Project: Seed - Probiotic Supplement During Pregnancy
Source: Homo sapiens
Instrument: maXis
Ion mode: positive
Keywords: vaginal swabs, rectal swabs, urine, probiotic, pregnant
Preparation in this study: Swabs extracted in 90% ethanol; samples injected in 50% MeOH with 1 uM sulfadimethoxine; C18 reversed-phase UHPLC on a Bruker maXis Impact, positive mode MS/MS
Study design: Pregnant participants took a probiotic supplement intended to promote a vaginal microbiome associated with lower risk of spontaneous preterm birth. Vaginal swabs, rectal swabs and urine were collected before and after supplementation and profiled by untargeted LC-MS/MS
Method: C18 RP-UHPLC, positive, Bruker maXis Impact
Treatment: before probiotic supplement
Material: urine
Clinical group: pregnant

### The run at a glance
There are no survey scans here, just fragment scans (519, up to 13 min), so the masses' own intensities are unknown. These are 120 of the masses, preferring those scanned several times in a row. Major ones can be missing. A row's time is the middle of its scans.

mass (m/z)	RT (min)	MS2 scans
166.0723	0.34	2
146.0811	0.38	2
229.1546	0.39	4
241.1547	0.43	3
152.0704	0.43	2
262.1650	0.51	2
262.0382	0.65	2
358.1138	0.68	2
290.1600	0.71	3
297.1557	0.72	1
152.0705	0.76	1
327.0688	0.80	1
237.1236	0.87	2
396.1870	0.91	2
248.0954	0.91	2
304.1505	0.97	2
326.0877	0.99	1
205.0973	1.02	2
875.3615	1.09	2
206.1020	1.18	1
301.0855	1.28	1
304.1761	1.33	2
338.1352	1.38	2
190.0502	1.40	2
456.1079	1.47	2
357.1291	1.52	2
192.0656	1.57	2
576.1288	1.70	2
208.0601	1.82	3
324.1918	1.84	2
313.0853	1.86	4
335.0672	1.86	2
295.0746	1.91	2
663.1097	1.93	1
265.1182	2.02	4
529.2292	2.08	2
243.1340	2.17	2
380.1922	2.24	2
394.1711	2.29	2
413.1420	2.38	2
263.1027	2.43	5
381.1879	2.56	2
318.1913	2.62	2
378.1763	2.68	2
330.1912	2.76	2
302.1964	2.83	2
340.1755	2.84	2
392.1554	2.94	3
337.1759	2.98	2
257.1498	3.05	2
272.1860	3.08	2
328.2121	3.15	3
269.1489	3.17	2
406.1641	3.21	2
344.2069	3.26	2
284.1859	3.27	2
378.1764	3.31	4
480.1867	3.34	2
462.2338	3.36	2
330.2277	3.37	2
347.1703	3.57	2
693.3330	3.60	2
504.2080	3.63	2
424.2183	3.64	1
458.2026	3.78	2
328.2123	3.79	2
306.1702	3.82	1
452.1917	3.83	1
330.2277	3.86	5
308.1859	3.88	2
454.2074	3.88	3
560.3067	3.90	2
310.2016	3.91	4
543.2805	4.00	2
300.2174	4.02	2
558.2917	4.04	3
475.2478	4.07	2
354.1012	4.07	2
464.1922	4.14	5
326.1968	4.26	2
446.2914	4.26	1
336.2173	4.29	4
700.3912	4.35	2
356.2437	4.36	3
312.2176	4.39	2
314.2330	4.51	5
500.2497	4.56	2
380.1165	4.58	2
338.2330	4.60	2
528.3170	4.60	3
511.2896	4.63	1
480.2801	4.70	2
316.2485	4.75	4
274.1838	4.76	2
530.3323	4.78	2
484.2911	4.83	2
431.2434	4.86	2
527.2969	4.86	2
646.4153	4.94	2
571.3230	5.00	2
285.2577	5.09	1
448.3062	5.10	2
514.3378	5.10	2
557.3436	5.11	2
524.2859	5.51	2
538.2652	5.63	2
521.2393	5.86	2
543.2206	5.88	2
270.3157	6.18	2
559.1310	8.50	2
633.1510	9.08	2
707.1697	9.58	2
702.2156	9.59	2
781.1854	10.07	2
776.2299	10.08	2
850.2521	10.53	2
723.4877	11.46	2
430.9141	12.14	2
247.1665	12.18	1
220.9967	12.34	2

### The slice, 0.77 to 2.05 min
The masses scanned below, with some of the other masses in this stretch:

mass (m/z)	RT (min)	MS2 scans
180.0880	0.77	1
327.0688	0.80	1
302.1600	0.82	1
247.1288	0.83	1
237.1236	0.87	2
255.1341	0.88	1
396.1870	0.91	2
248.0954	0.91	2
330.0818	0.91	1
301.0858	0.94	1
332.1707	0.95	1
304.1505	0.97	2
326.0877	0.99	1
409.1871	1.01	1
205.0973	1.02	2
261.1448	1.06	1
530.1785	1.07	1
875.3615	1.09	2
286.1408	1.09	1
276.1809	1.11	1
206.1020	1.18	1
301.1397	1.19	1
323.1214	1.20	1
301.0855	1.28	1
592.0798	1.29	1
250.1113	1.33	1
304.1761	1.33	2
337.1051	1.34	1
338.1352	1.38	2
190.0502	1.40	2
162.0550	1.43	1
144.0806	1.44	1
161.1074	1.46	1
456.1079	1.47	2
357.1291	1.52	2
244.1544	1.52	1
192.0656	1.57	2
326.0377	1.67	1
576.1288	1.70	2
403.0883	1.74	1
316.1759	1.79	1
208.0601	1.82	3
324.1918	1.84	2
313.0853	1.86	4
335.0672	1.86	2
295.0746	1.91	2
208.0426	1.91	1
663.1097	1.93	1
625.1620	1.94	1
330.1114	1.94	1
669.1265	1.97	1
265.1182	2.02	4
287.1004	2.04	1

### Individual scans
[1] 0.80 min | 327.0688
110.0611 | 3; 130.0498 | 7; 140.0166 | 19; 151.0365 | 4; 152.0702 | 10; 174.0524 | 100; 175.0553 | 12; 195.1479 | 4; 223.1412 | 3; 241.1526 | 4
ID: Likely formula C12H16O9 ([M+Na]+, ion C12H16NaO9+). This scan alone may not settle the call. (p = 0.92)

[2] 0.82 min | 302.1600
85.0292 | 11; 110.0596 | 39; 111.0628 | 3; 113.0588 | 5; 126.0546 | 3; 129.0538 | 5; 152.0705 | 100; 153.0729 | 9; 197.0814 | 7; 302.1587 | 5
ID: Tentative composition C14H24NO6+. (p = 0.53).
Peaks:
  m/z 85.0292 C4H5O2+
  m/z 110.0596 C6H8NO+
  m/z 113.0588 C6H9O2+
  m/z 129.0538 C6H9O3+
  m/z 152.0705 C8H10NO2+
  m/z 197.0814 C10H13O4+
  m/z 302.1587 precursor

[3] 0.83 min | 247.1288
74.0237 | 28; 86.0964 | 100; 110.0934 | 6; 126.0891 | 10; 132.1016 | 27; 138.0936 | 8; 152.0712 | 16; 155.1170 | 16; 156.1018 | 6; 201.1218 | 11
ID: Likely formula C10H18N2O5 ([M+H]+, ion C10H19N2O5+). (p = 0.97).
Candidates for C10H18N2O5 [M+H]+, with the chance of each:
  beta-Aspartylleucine, CC(C)CC(NC(=O)CC(N)C(=O)O)C(=O)O 0.45
  not listed 0.55
Peaks:
  m/z 74.0237 C2H4NO2+
  m/z 86.0964 C5H12N+
  m/z 132.1016 C6H14NO2+
  m/z 152.0712 C8H10NO2+
  m/z 155.1170 C8H15N2O+ (C2H4O4 lost)
  m/z 156.1018 C8H14NO2+ (C2H5NO3 lost)

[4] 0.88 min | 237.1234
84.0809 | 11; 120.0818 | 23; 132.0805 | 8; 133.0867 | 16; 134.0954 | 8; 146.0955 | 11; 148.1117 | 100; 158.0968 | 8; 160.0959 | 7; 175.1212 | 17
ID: Composition C12H17N2O3+; not identified further. (p = 0.99).
Peaks:
  m/z 84.0809 C5H10N+
  m/z 132.0805 C9H10N+
  m/z 134.0954 C9H12N+
  m/z 146.0955 C10H12N+ (C2H5NO3 lost)
  m/z 148.1117 C10H14N+ (C2H3NO3 lost)
  m/z 158.0968 C11H12N+ (CH5NO3 lost)
  m/z 160.0959 C7H14NO3+ (C5H3N lost)

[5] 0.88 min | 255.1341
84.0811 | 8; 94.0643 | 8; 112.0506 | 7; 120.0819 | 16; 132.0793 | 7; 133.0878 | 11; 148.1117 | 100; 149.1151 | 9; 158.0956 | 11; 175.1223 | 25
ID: Likely formula C12H18N2O4 ([M+H]+, ion C12H19N2O4+). (p = 0.90).
Peaks:
  m/z 84.0811 C5H10N+
  m/z 94.0643 C6H8N+
  m/z 133.0878 C9H11N+•
  m/z 148.1117 C10H14N+
  m/z 158.0956 C11H12N+
  m/z 175.1223 C11H15N2+ (CH4O4 lost)

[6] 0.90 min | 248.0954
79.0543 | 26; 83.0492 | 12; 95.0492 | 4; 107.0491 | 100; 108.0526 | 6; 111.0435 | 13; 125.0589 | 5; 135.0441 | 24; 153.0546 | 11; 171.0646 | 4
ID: Tentative composition C10H18NO4S+. (p = 0.77).
Peaks:
  m/z 79.0543 C6H7+
  m/z 83.0492 C5H7O+
  m/z 107.0491 C7H7O+
  m/z 111.0435 C6H7O2+
  m/z 125.0589 C7H9O2+
  m/z 135.0441 C8H7O2+
  m/z 153.0546 C8H9O3+

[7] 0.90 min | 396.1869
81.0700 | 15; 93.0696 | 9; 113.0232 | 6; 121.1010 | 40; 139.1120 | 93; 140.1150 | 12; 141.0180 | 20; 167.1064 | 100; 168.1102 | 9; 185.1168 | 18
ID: Likely formula C16H26O10 ([M+NH4]+, ion C16H30NO10+). (p = 0.99).
Peaks:
  m/z 81.0700 C6H9+
  m/z 93.0696 C7H9+
  m/z 113.0232 C5H5O3+
  m/z 121.1010 C9H13+
  m/z 139.1120 C9H15O+
  m/z 141.0180 C6H5O4+
  m/z 167.1064 C10H15O2+
  m/z 185.1168 C10H17O3+

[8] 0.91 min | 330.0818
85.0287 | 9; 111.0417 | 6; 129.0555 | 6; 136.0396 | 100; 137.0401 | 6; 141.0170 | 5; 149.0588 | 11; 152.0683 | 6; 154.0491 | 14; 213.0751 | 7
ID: Likely formula C13H15NO9 ([M+H]+, ion C13H16NO9+). (p = 0.95). Class: Organooxygen compounds.
Peaks:
  m/z 85.0287 C4H5O2+
  m/z 136.0396 C7H6NO2+
  m/z 149.0588 C9H9O2+
  m/z 154.0491 C7H8NO3+
  m/z 213.0751 C10H13O5+

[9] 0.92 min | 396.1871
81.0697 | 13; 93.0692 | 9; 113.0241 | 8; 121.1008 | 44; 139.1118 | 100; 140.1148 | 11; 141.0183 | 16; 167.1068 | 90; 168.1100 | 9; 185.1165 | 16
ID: Likely formula C16H26O10 ([M+NH4]+, ion C16H30NO10+). (p = 0.99).
Peaks:
  m/z 81.0697 C6H9+
  m/z 93.0692 C7H9+
  m/z 113.0241 C5H5O3+
  m/z 121.1008 C9H13+
  m/z 139.1118 C9H15O+
  m/z 141.0183 C6H5O4+
  m/z 167.1068 C10H15O2+
  m/z 185.1165 C10H17O3+

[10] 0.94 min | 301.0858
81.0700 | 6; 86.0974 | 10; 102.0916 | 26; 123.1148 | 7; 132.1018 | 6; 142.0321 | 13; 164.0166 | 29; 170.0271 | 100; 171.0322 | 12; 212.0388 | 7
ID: Tentative composition C12H17N2O5S+. (p = 0.55).
Peaks:
  m/z 81.0700 C6H9+
  m/z 102.0916 C5H12NO+
  m/z 132.1018 C6H14NO2+
  m/z 142.0321 C6H8NOS+
  m/z 164.0166 C8H6NOS+
  m/z 170.0271 C7H8NO2S+

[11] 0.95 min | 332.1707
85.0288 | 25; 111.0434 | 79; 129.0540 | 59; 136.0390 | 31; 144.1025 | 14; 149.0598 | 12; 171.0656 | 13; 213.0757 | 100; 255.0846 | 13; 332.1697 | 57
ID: Probably CAR 8:2;O3, C15H25NO7, as [M+H]+. (p = 0.71).
Peaks:
  m/z 85.0288 C4H5O2+
  m/z 111.0434 C6H7O2+
  m/z 129.0540 C6H9O3+
  m/z 136.0390 C7H6NO2+
  m/z 144.1025 C7H14NO2+
  m/z 149.0598 C9H9O2+
  m/z 171.0656 C8H11O4+
  m/z 213.0757 C10H13O5+
  m/z 332.1697 precursor

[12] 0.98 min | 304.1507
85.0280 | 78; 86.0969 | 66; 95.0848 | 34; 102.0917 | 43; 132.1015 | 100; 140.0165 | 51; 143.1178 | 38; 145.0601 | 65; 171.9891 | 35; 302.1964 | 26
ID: Tentative composition C12H22N3O6+. (p = 0.53).
Candidates for C12H21N3O6 [M+H]+, with the chance of each:
  Asp-Gly-Leu, CC(C)CC(NC(=O)CNC(=O)C(N)CC(=O)O)C(=O)O 0.14
  Gly-Asp-Leu, CC(C)CC(NC(=O)C(CC(=O)O)NC(=O)CN)C(=O)O 0.08
  Asp-Gly-Ile, CCC(C)C(NC(=O)CNC(=O)C(N)CC(=O)O)C(=O)O 0.07
  not listed 0.71
Peaks:
  m/z 85.0280 C4H5O2+
  m/z 86.0969 C5H12N+
  m/z 95.0848 C7H11+
  m/z 102.0917 C5H12NO+
  m/z 132.1015 C6H14NO2+
  m/z 143.1178 C7H15N2O+
  m/z 145.0601 C5H9N2O3+

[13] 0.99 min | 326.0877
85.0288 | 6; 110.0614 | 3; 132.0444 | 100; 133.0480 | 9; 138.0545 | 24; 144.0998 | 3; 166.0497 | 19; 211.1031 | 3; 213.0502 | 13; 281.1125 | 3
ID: Tentative composition C14H16NO8+. This ion alone may not settle the call. (p = 0.71).
Peaks:
  m/z 85.0288 C4H5O2+
  m/z 132.0444 C8H6NO+
  m/z 138.0545 C7H8NO2+
  m/z 166.0497 C8H8NO3+

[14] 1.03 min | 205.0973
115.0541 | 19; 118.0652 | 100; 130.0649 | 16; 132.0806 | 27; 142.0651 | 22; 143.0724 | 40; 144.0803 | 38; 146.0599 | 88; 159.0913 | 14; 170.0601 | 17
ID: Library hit: Tryptophan; C11H12N2O2; [M+H]+; c12ccccc1c(CC(N)C(=O)O)c[nH]2.
Peaks:
  m/z 115.0541 C9H7+ (C2H6N2O2 lost)
  m/z 118.0652 C8H8N+ (C3H5NO2 lost)
  m/z 130.0649 C9H8N+ indolylmethyl (quinolinium)
  m/z 132.0806 C9H10N+ (C2H3NO2 lost)
  m/z 142.0651 C10H8N+ (CH5NO2 lost)
  m/z 143.0724 C10H9N+•
  m/z 144.0803 C10H10N+ (CH3NO2 lost)
  m/z 146.0599 C9H8NO+ (C2H5NO lost)
  m/z 159.0913 C10H11N2+ tryptophan immonium
  m/z 170.0601 C11H8NO+ (H2O + NH3 lost)

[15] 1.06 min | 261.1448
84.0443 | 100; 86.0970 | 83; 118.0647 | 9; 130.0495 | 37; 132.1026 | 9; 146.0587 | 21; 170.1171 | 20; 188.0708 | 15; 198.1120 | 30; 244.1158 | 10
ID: [M+H]+ of C11H20N2O5; a weak lead is gamma-Glutamylleucine, CC(C)CC(NC(=O)CCC(N)C(=O)O)C(=O)O or something close to it. (p = 0.55).
Peaks:
  m/z 84.0443 C4H6NO+
  m/z 86.0970 C5H12N+
  m/z 118.0647 C8H8N+
  m/z 130.0495 C5H8NO3+
  m/z 132.1026 C6H14NO2+
  m/z 170.1171 C9H16NO2+ (C2H5NO3 lost)
  m/z 198.1120 C10H16NO3+ (CH5NO2 lost)

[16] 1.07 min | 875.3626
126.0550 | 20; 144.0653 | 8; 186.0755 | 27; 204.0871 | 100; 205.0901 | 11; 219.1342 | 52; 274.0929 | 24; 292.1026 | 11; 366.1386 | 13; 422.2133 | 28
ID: Tentative composition C34H59N4O22+. (p = 0.58).
Peaks:
  m/z 126.0550 C6H8NO2+
  m/z 144.0653 C6H10NO3+
  m/z 186.0755 C8H12NO4+
  m/z 204.0871 C8H14NO5+
  m/z 219.1342 C9H19N2O4+
  m/z 292.1026 C11H18NO8+
  m/z 366.1386 C14H24NO10+
  m/z 422.2133 C17H32N3O9+

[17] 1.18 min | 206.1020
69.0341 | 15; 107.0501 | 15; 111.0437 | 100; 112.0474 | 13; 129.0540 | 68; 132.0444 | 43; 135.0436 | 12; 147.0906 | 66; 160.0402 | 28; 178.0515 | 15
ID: Likely formula C8H12O5 ([M+NH4]+, ion C8H16NO5+). (p = 0.93).
Candidates for C8H12O5 [M+NH4]+, with the chance of each:
  2-[(2S,5R)-5-(carboxymethyl)oxolan-2-yl]acetic acid, O=C(O)CC1CCC(CC(=O)O)O1 0.14
  not listed 0.86
Peaks:
  m/z 69.0341 C4H5O+
  m/z 111.0437 C6H7O2+
  m/z 129.0540 C6H9O3+ (C2H7NO2 lost)
  m/z 135.0436 C8H7O2+

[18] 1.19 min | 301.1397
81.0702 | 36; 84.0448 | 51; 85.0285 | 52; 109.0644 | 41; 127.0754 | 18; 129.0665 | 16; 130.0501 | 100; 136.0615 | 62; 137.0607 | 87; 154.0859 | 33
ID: Likely formula C13H20N2O6 ([M+H]+, ion C13H21N2O6+). (p = 0.91). Class: Carboxylic acids and derivatives.
Peaks:
  m/z 81.0702 C6H9+
  m/z 84.0448 C4H6NO+
  m/z 85.0285 C4H5O2+
  m/z 109.0644 C7H9O+
  m/z 127.0754 C7H11O2+
  m/z 129.0665 C5H9N2O2+
  m/z 130.0501 C5H8NO3+
  m/z 154.0859 C8H12NO2+

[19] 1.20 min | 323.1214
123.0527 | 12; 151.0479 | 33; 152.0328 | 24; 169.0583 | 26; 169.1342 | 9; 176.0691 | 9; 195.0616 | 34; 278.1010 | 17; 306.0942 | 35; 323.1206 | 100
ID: Elutes with scan 18, and together they fit one molecule, C13H20N2O6, as [M+H]+ there and [M+Na]+ here. That would make the ion C13H20N2NaO6+.
Peaks:
  m/z 123.0527 C4H8N2NaO+
  m/z 151.0479 C5H8N2NaO2+
  m/z 169.0583 C5H10N2NaO3+
  m/z 169.1342 C9H17N2O+
  m/z 306.0942 C13H17NNaO6+ (NH3 lost)
  m/z 323.1206 precursor

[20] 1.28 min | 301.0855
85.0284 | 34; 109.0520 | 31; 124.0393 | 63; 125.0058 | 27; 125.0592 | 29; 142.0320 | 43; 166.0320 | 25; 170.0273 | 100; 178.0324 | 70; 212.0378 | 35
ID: Composition C12H17N2O5S+; not identified further. (p = 0.99).
Peaks:
  m/z 85.0284 C4H5O2+
  m/z 109.0520 C6H7NO+•
  m/z 124.0393 C6H6NO2+
  m/z 125.0058 C6H5OS+
  m/z 125.0592 C7H9O2+
  m/z 142.0320 C6H8NOS+
  m/z 166.0320 C8H8NOS+
  m/z 170.0273 C7H8NO2S+
  m/z 178.0324 C9H8NOS+
  m/z 212.0378 C9H10NO3S+ (C3H7NO2 lost)

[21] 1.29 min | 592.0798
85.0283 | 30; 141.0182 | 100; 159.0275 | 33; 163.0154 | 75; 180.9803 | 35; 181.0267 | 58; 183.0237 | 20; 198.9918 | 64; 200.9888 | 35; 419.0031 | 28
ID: By mass alone: 141.0182 C6H5O4+, 85.0283 C4H5O2+. No confident formula. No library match.

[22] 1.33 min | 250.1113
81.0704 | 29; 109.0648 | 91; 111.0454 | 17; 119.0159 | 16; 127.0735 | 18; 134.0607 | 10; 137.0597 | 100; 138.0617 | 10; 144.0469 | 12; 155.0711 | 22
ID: Likely formula C10H16O4S ([M+NH4]+, ion C10H20NO4S+). (p = 0.71).
Peaks:
  m/z 81.0704 C6H9+
  m/z 109.0648 C7H9O+
  m/z 119.0159 C4H7O2S+
  m/z 137.0597 C8H9O2+

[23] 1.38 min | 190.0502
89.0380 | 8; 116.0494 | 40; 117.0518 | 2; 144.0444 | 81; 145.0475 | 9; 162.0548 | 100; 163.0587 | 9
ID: Kynurenic acid, C10H7NO3, [M+H]+, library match (level 2). SMILES O=C(O)c1cc(=O)c2ccccc2[nH]1. Compound class: Quinolines and derivatives.
Peaks:
  m/z 89.0380 C7H5+
  m/z 116.0494 C8H6N+ (C2H2O3 lost)
  m/z 144.0444 C9H6NO+ (CH2O2 lost)
  m/z 162.0548 C9H8NO2+ (CO lost)

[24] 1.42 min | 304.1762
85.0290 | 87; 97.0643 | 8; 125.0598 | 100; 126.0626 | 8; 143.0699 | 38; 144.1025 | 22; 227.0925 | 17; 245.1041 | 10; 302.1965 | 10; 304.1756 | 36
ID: [M+H]+ of CAR 7:1;O2, C14H25NO6 (rule-based lipid annotation). The places of the oxygens and of any double bond are not determined.
Peaks:
  m/z 85.0290 C4H5O2+
  m/z 97.0643 C6H9O+
  m/z 125.0598 C7H9O2+
  m/z 143.0699 C7H11O3+
  m/z 144.1025 C7H14NO2+
  m/z 304.1756 precursor

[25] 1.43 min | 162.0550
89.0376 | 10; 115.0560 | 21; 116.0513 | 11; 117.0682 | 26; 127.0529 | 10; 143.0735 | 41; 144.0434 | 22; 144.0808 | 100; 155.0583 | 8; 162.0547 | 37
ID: Composition C9H8NO2+; not identified further. This scan alone may not settle the call. Much of the strong signal is not assigned to this ion.

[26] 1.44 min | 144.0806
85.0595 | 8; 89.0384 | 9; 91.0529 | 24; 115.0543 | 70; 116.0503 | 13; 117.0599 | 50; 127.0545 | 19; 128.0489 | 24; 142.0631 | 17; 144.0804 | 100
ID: Composition C10H10N+; not identified further. (p = 1.00). Class: Indoles and derivatives.
Peaks:
  m/z 89.0384 C7H5+ (C3H5N lost)
  m/z 115.0543 C9H7+ (CH3N lost)
  m/z 127.0545 C10H7+ (NH3 lost)
  m/z 128.0489 C9H6N+ (CH4 lost)
  m/z 144.0804 precursor

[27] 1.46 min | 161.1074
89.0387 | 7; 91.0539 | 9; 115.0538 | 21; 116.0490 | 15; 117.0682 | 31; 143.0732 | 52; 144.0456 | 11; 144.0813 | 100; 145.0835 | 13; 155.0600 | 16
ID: Likely Tryptamine, NCCc1c[nH]c2ccccc12 (C10H12N2, [M+H]+). (p = 0.82). Class: Indoles and derivatives.
Candidates for C10H12N2 [M+H]+, with the chance of each:
  Tryptamine, NCCc1c[nH]c2ccccc12 0.82
  not listed 0.18
Peaks:
  m/z 89.0387 C7H5+ (C3H8N2 lost)
  m/z 91.0539 C7H7+ (C3H6N2 lost)
  m/z 115.0538 C9H7+ (CH6N2 lost)
  m/z 116.0490 C8H6N+ (C2H7N lost)
  m/z 143.0732 C10H9N+•
  m/z 144.0813 C10H10N+ (NH3 lost)

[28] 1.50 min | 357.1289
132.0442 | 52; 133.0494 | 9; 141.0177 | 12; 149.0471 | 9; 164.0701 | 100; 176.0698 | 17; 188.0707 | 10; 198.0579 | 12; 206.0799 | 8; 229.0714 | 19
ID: Likely formula C15H17NO8 ([M+NH4]+, ion C15H21N2O8+). (p = 0.95).
Candidates for C15H17NO8 [M+NH4]+, with the chance of each:
  6-Hydroxy-5-methoxyindole glucuronide, COc1cc2cc[nH]c2cc1OC1OC(C(=O)O)C(O)C(O)C1O 0.10
  5-Hydroxy-6-methoxyindole glucuronide, COc1cc2[nH]ccc2cc1OC1OC(C(=O)O)C(O)C(O)C1O 0.04
  not listed 0.86
Peaks:
  m/z 132.0442 C8H6NO+
  m/z 141.0177 C6H5O4+
  m/z 164.0701 C9H10NO2+
  m/z 176.0698 C10H10NO2+
  m/z 188.0707 C11H10NO2+
  m/z 206.0799 C11H12NO3+

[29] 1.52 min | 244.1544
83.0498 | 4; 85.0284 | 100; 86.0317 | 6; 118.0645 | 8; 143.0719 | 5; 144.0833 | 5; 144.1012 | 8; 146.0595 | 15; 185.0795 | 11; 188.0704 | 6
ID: Fragments are those of a acylcarnitine. Mass fits CAR 5:1, C12H21NO4, as [M+H]+.
Peaks:
  m/z 83.0498 C5H7O+
  m/z 85.0284 C4H5O2+
  m/z 118.0645 C8H8N+
  m/z 144.1012 C7H14NO2+
  m/z 146.0595 C9H8NO+

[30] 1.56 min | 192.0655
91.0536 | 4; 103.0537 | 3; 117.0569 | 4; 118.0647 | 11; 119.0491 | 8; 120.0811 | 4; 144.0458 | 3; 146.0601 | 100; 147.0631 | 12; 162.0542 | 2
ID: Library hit: 5-hydroxyindole-3-acetic acid; C10H9NO3; [M+H]+; O=C(O)Cc1c[nH]c2ccc(O)cc12.
Peaks:
  m/z 91.0536 C7H7+
  m/z 118.0647 C8H8N+ (C2H2O3 lost)
  m/z 119.0491 C8H7O+ (C2H3NO2 lost)
  m/z 146.0601 C9H8NO+ (CH2O2 lost)

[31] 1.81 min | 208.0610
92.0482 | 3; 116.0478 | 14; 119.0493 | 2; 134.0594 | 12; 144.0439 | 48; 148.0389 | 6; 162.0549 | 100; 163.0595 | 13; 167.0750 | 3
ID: Likely formula C10H9NO4 ([M+H]+, ion C10H10NO4+). (p = 1.00). Class: Indoles and derivatives.
Candidates for C10H9NO4 [M+H]+, with the chance of each:
  2-(7-hydroxy-2-oxo-1,3-dihydroindol-3-yl)acetic acid, O=C(O)CC1C(=O)Nc2c(O)cccc21 0.14
  2-(6-hydroxy-2-oxo-1,3-dihydroindol-3-yl)acetic acid, O=C(O)CC1C(=O)Nc2cc(O)ccc21 0.05
  2-(5-hydroxy-2-oxo-1,3-dihydroindol-3-yl)acetic acid, O=C(O)CC1C(=O)Nc2ccc(O)cc21 (in silico) 0.03
  not listed 0.78
Peaks:
  m/z 134.0594 C8H8NO+ (C2H2O3 lost)
  m/z 144.0439 C9H6NO+ (CH2O2 + H2O lost)
  m/z 148.0389 C8H6NO2+ (C2H4O2 lost)
  m/z 162.0549 C9H8NO2+ (CH2O2 lost)

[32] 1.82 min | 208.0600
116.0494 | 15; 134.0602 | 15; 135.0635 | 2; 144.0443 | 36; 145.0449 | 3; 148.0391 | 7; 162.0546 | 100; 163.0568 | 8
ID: Likely formula C10H9NO4 ([M+H]+, ion C10H10NO4+). (p = 1.00). Class: Indoles and derivatives.
Candidates for C10H9NO4 [M+H]+, with the chance of each:
  2-(7-hydroxy-2-oxo-1,3-dihydroindol-3-yl)acetic acid, O=C(O)CC1C(=O)Nc2c(O)cccc21 0.14
  2-(6-hydroxy-2-oxo-1,3-dihydroindol-3-yl)acetic acid, O=C(O)CC1C(=O)Nc2cc(O)ccc21 0.05
  2-(5-hydroxy-2-oxo-1,3-dihydroindol-3-yl)acetic acid, O=C(O)CC1C(=O)Nc2ccc(O)cc21 (in silico) 0.03
  not listed 0.78
Peaks:
  m/z 116.0494 C8H6N+ (C2H4O4 lost)
  m/z 134.0602 C8H8NO+ (C2H2O3 lost)
  m/z 144.0443 C9H6NO+ (CH2O2 + H2O lost)
  m/z 148.0391 C8H6NO2+ (C2H4O2 lost)
  m/z 162.0546 C9H8NO2+ (CH2O2 lost)

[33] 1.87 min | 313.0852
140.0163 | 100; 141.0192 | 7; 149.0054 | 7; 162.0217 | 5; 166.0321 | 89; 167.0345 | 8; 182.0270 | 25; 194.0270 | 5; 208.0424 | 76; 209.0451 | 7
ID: Likely Acetaminophen mercapturate, CC(=O)Nc1ccc(O)c(SCC(NC(C)=O)C(=O)O)c1 (C13H16N2O5S, [M+H]+). (p = 0.79). Class: Carboxylic acids and derivatives.
Candidates for C13H16N2O5S [M+H]+, with the chance of each:
  Acetaminophen mercapturate, CC(=O)Nc1ccc(O)c(SCC(NC(C)=O)C(=O)O)c1 0.79
  not listed 0.21
Peaks:
  m/z 140.0163 C6H6NOS+
  m/z 149.0054 C8H5OS+
  m/z 162.0217 C5H8NO3S+
  m/z 166.0321 C8H8NOS+
  m/z 182.0270 C8H8NO2S+
  m/z 194.0270 C9H8NO2S+
  m/z 208.0424 C10H10NO2S+

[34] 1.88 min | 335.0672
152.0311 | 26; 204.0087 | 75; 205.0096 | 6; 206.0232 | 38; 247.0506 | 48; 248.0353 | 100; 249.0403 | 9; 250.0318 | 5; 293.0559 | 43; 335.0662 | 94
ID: Appears at about the same time as scan 33, and together they fit one molecule, C13H16N2O5S, as [M+H]+ there and [M+Na]+ here. Likely Acetaminophen mercapturate, CC(=O)Nc1ccc(O)c(SCC(NC(C)=O)C(=O)O)c1 (C13H16N2O5S, [M+Na]+). (p = 0.71). Class: Carboxylic acids and derivatives.
Candidates for C13H16N2O5S [M+Na]+, with the chance of each:
  Acetaminophen mercapturate, CC(=O)Nc1ccc(O)c(SCC(NC(C)=O)C(=O)O)c1 0.71
  not listed 0.29
Peaks:
  m/z 152.0311 C5H7NNaO3+
  m/z 204.0087 C8H7NNaO2S+
  m/z 247.0506 C10H12N2NaO2S+ (C3H4O3 lost)
  m/z 248.0353 C10H11NNaO3S+ (C3H5NO2 lost)
  m/z 293.0559 C11H14N2NaO4S+ (C2H2O lost)
  m/z 335.0662 precursor

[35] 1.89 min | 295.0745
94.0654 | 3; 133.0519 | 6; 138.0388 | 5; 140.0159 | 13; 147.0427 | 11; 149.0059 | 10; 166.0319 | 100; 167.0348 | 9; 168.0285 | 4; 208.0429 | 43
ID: Appears at about the same time as scan 33, and together they fit one molecule, C13H16N2O5S, as [M+H]+ there and [M+H-H2O]+ here. The ion is then C13H15N2O4S+.
Candidates for C13H16N2O5S [M+H-H2O]+, with the chance of each:
  Acetaminophen mercapturate, CC(=O)Nc1ccc(O)c(SCC(NC(C)=O)C(=O)O)c1 0.16
  not listed 0.84
Peaks:
  m/z 140.0159 C6H6NOS+
  m/z 149.0059 C8H5OS+
  m/z 166.0319 C8H8NOS+
  m/z 168.0285 C7H6NO4+
  m/z 208.0429 C10H10NO2S+ (C3H5NO2 lost)

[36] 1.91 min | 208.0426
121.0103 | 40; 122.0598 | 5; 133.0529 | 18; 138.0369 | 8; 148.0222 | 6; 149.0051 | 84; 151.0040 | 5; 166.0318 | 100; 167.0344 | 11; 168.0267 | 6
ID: Likely formula C10H9NO2S ([M+H]+, ion C10H10NO2S+). (p = 0.98).
Peaks:
  m/z 121.0103 C7H5S+ (C3H5NO2 lost)
  m/z 122.0598 C7H8NO+ (C3H2OS lost)
  m/z 133.0529 C8H7NO+•
  m/z 138.0369 C7H8NS+ (C3H2O2 lost)
  m/z 148.0222 C8H6NS+ (C2H4O2 lost)
  m/z 149.0051 C8H5OS+ (C2H5NO lost)
  m/z 166.0318 C8H8NOS+ (C2H2O lost)

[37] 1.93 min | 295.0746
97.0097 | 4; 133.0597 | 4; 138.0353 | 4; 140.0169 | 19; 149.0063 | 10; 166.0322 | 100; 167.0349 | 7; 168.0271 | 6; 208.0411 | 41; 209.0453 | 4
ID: Comes out with scan 33, and the two masses fit one molecule, C13H16N2O5S, as [M+H]+ there and [M+H-H2O]+ here. The ion is then C13H15N2O4S+.
Peaks:
  m/z 97.0097 C5H5S+
  m/z 140.0169 C6H6NOS+
  m/z 149.0063 C8H5OS+
  m/z 166.0322 C8H8NOS+

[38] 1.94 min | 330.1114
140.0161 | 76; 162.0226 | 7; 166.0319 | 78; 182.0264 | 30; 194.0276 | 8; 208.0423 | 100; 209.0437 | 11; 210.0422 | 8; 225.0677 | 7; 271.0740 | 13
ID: Comes out with scan 33, and the two masses fit one molecule, C13H16N2O5S, as [M+H]+ there and [M+NH4]+ here. Tentatively Acetaminophen mercapturate, CC(=O)Nc1ccc(O)c(SCC(NC(C)=O)C(=O)O)c1 (C13H16N2O5S, [M+NH4]+). (p = 0.69). Class: Carboxylic acids and derivatives.
Candidates for C13H16N2O5S [M+NH4]+, with the chance of each:
  Acetaminophen mercapturate, CC(=O)Nc1ccc(O)c(SCC(NC(C)=O)C(=O)O)c1 0.69
  CC(=O)Nc1ccc(O)cc1SCC(NC(C)=O)C(=O)O 0.05
  not listed 0.26
Peaks:
  m/z 140.0161 C6H6NOS+
  m/z 162.0226 C5H8NO3S+
  m/z 166.0319 C8H8NOS+
  m/z 182.0264 C8H8NO2S+
  m/z 194.0276 C9H8NO2S+
  m/z 208.0423 C10H10NO2S+
  m/z 210.0422 C6H12NO5S+
  m/z 271.0740 C11H15N2O4S+ (C2H5NO lost)

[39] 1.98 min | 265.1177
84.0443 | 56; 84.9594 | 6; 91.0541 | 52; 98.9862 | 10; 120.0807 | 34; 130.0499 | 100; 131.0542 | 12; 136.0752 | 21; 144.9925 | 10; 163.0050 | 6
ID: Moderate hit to Phenylacetylglutamine, NC(=O)CCC(NC(=O)Cc1ccccc1)C(=O)O; C13H16N2O4 as [M+H]+. The formula is firmer than the structure.
Peaks:
  m/z 84.0443 C4H6NO+
  m/z 91.0541 C7H7+
  m/z 130.0499 C5H8NO3+
  m/z 136.0752 C8H10NO+

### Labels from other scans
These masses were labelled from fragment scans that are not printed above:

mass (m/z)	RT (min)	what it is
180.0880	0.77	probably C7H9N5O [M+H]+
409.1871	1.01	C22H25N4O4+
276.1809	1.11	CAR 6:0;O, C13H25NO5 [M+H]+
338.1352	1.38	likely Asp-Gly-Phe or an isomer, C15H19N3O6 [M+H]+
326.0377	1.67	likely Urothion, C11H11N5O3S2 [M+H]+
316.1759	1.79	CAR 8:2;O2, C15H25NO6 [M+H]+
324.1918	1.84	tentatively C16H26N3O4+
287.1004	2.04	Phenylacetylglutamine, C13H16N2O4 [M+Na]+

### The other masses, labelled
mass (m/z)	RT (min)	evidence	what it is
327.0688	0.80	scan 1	probably C12H16O9 [M+Na]+
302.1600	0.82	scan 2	tentatively C14H24NO6+
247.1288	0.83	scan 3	probably C10H18N2O5 [M+H]+
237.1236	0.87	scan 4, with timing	probably [M+H-H2O]+ of the molecule that gives 255.1341 (C12H18N2O4)
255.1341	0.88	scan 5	probably C12H18N2O4 [M+H]+
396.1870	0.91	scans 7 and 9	probably C16H26O10 [M+NH4]+
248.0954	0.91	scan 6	tentatively C10H18NO4S+
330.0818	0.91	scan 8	probably C13H15NO9 [M+H]+
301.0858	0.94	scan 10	tentatively C12H17N2O5S+
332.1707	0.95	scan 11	likely CAR 8:2;O3, C15H25NO7 [M+H]+
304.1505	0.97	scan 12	tentatively C12H22N3O6+
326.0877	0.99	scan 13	tentatively C14H16NO8+
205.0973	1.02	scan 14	putatively Tryptophan, C11H12N2O2 [M+H]+
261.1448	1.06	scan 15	tentatively gamma-Glutamylleucine or an isomer, C11H20N2O5 [M+H]+
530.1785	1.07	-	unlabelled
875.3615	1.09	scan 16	tentatively C34H59N4O22+
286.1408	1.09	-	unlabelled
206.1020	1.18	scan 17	probably C8H12O5 [M+NH4]+
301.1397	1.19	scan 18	probably C13H20N2O6 [M+H]+
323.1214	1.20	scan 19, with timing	probably [M+Na]+ of the molecule that gives 301.1397 (C13H20N2O6)
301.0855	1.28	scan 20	C12H17N2O5S+
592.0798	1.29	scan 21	unlabelled
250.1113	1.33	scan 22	probably C10H16O4S [M+NH4]+
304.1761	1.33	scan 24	CAR 7:1;O2, C14H25NO6 [M+H]+
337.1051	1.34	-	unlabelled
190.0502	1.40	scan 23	putatively Kynurenic acid, C10H7NO3 [M+H]+
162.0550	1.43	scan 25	probably C9H8NO2+ (the spectrum may be mixed)
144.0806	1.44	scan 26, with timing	probably [M+H-NH3]+ of the molecule that gives 161.1074 (likely Tryptamine)
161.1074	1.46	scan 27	likely Tryptamine, C10H12N2 [M+H]+
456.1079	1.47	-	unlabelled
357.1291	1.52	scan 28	probably C15H17NO8 [M+NH4]+
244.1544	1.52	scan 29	CAR 5:1, C12H21NO4 [M+H]+
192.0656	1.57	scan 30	putatively 5-hydroxyindole-3-acetic acid, C10H9NO3 [M+H]+
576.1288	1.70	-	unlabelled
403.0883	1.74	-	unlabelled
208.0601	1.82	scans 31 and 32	probably C10H9NO4 [M+H]+
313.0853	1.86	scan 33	likely Acetaminophen mercapturate, C13H16N2O5S [M+H]+
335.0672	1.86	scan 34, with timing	probably [M+Na]+ of the molecule that gives 313.0853 (likely Acetaminophen mercapturate)
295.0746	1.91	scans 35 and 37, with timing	probably [M+H-H2O]+ of the molecule that gives 313.0853 (likely Acetaminophen mercapturate)
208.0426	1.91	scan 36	probably C10H9NO2S [M+H]+
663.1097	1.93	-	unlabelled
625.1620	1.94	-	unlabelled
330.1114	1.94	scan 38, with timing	probably [M+NH4]+ of the molecule that gives 313.0853 (likely Acetaminophen mercapturate)
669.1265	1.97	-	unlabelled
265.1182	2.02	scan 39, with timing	probably [M+H]+ of the molecule that gives 287.1004 (Phenylacetylglutamine)

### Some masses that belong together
- At 0.88 min, 2 masses probably come from one molecule, C12H18N2O4: 255.1341 [M+H]+ and 237.1236 [M+H-H2O]+.
- At 1.19 min, 2 masses probably come from one molecule, C13H20N2O6: 301.1397 [M+H]+ and 323.1214 [M+Na]+.
- At 1.46 min, 2 masses probably come from one molecule, likely Tryptamine (C10H12N2): 161.1074 [M+H]+ and 144.0806 [M+H-NH3]+.
- At 1.86 min, 4 masses probably come from one molecule, likely Acetaminophen mercapturate (C13H16N2O5S): 313.0853 [M+H]+, 335.0672 [M+Na]+, 330.1114 [M+NH4]+ and 295.0746 [M+H-H2O]+.
- At 2.04 min, 2 masses probably come from one molecule, Phenylacetylglutamine (C13H16N2O4): 287.1004 [M+Na]+ and 265.1182 [M+H]+.